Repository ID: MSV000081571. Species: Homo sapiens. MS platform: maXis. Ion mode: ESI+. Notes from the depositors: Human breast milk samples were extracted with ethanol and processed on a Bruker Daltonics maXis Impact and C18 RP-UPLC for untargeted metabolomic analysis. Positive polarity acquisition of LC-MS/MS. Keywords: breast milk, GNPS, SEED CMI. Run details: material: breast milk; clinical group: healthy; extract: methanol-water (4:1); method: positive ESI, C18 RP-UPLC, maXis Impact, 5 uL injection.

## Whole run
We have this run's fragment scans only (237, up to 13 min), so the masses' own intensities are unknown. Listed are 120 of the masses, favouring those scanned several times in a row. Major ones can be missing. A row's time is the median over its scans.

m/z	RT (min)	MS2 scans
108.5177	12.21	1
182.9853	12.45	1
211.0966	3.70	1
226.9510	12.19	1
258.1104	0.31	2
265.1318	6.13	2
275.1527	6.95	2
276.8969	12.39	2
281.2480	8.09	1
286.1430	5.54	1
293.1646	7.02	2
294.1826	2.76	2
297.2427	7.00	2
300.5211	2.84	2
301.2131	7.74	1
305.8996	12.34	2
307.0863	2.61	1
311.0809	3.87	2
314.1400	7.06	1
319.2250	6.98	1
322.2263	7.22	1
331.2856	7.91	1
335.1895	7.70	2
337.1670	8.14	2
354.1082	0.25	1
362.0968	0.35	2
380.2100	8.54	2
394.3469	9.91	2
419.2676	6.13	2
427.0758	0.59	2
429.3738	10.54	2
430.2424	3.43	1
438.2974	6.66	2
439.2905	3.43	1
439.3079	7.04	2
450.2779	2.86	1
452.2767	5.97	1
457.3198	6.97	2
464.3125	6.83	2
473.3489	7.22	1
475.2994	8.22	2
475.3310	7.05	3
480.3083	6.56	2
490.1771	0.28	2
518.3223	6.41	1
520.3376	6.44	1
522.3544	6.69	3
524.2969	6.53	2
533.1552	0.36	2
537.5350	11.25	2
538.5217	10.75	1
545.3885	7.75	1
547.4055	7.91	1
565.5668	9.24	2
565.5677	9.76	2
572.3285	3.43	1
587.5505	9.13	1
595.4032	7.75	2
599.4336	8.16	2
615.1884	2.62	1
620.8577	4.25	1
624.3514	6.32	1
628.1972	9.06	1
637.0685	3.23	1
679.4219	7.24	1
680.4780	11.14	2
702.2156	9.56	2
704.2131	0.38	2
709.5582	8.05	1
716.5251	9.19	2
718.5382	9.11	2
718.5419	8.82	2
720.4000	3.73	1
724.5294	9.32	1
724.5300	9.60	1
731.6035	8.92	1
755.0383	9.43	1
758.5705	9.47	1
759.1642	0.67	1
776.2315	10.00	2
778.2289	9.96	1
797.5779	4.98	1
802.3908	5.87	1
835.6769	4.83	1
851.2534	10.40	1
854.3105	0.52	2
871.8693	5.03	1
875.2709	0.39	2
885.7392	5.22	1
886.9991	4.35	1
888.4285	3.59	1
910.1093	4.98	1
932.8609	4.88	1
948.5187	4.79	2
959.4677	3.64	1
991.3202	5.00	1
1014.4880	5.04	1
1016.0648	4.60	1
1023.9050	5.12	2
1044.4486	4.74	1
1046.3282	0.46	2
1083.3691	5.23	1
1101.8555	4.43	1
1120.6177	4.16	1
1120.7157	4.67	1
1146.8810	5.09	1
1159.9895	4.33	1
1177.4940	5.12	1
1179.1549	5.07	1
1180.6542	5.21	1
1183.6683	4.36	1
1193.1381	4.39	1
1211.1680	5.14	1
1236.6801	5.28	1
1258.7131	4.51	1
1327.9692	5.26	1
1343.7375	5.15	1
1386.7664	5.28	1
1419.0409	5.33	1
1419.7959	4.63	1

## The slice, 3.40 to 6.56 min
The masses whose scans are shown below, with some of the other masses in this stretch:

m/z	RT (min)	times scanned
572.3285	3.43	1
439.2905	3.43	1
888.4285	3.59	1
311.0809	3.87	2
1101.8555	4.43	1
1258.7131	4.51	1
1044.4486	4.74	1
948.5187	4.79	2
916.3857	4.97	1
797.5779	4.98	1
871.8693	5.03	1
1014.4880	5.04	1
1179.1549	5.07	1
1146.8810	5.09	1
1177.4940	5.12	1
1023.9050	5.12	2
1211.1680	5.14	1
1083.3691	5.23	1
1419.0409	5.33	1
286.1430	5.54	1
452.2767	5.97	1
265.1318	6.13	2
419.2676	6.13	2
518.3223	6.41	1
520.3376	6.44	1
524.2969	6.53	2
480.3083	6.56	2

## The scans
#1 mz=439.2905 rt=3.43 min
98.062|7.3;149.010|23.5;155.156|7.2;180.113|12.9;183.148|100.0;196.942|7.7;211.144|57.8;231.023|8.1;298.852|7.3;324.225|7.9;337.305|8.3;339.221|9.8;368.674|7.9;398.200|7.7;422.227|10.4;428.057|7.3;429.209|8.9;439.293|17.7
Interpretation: Best ion formula, uncertain: C22H39N4O5+. This scan alone may not settle the call.

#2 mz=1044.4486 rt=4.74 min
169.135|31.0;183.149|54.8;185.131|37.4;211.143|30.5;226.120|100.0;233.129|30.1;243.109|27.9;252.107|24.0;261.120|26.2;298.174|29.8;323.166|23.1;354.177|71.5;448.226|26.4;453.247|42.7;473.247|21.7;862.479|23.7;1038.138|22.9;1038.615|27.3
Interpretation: No confident match or formula.

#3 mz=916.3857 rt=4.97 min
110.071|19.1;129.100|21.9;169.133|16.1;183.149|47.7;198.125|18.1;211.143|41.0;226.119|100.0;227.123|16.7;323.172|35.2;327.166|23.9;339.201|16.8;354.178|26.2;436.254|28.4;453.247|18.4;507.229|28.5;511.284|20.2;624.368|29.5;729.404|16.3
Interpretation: Low-mass fragments fit 110.071 C5H8N3+. Often a marker: 110.071 (histidine immonium); isomers are possible.

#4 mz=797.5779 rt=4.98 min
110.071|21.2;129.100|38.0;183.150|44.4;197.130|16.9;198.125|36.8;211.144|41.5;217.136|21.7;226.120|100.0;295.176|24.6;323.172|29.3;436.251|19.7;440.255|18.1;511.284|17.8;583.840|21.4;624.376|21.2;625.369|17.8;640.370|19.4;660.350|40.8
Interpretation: Low-mass fragments fit 110.071 C5H8N3+. Often a marker: 110.071 (histidine immonium); isomers are possible.

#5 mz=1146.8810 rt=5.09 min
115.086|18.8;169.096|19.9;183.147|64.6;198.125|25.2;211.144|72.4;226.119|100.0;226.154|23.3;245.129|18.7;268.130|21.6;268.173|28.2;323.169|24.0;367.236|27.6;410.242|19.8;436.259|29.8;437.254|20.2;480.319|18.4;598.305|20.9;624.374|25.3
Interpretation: Low-mass fragments fit 115.086 C5H11N2O+.

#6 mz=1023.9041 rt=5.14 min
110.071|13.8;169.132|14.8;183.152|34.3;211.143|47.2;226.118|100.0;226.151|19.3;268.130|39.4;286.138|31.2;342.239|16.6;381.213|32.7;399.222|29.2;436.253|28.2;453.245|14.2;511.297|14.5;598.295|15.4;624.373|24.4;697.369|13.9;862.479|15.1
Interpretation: Low-mass fragments fit 110.071 C5H8N3+.

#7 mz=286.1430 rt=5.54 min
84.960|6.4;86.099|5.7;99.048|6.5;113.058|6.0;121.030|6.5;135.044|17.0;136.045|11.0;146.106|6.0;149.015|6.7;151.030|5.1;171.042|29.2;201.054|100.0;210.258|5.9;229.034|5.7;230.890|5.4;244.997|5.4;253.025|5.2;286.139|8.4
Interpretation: The ion is C17H20NO3+.
Peaks:
135.044 C8H7O2+
201.054 C12H9O3+ (loss of C5H11N)

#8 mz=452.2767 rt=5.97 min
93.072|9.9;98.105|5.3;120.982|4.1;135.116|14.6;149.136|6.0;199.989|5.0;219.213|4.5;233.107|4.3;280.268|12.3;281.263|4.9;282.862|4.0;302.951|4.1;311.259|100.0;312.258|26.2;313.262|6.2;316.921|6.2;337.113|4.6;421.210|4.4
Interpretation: [M+H]+ of LPE 16:1, C21H42NO7P (rule-based lipid annotation).
Peaks:
311.259 C19H35O3+

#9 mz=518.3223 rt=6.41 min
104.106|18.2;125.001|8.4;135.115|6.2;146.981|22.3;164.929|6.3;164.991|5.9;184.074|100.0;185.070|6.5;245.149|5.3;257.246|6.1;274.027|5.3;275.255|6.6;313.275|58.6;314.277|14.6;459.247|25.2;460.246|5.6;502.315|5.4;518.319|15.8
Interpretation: The ion is C24H50NNaO7P+.
Peaks:
104.106 C5H14NO+
313.275 C19H37O3+
459.247 C21H41NaO7P+ (loss of C3H9N)
460.246 C20H40NNaO7P+ (loss of C4H10)
518.319 C24H50NNaO7P+ precursor

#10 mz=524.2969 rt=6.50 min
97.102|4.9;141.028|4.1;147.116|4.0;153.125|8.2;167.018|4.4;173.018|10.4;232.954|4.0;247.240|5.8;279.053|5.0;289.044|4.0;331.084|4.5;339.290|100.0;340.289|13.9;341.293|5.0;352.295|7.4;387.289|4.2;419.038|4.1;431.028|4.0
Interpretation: The ion is C24H47NO9P+.
Peaks:
339.290 C21H39O3+

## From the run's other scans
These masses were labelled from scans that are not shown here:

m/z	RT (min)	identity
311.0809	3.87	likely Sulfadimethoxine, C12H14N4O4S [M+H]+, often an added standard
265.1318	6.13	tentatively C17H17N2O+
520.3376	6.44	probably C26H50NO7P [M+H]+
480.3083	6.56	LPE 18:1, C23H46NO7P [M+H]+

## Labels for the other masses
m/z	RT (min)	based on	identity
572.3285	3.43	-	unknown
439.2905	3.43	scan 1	tentatively C22H39N4O5+
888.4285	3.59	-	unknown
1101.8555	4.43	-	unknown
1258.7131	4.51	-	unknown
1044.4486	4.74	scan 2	unknown
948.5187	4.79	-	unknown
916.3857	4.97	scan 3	unknown
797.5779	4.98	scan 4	unknown
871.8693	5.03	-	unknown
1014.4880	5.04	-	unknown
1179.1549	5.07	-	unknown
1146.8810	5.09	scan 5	unknown
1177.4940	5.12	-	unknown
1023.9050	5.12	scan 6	unknown
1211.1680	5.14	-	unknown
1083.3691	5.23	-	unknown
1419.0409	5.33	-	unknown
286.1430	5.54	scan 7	C17H20NO3+
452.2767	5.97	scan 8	LPE 16:1, C21H42NO7P [M+H]+
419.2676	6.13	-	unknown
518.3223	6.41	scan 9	C24H50NNaO7P+
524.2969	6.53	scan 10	C24H47NO9P+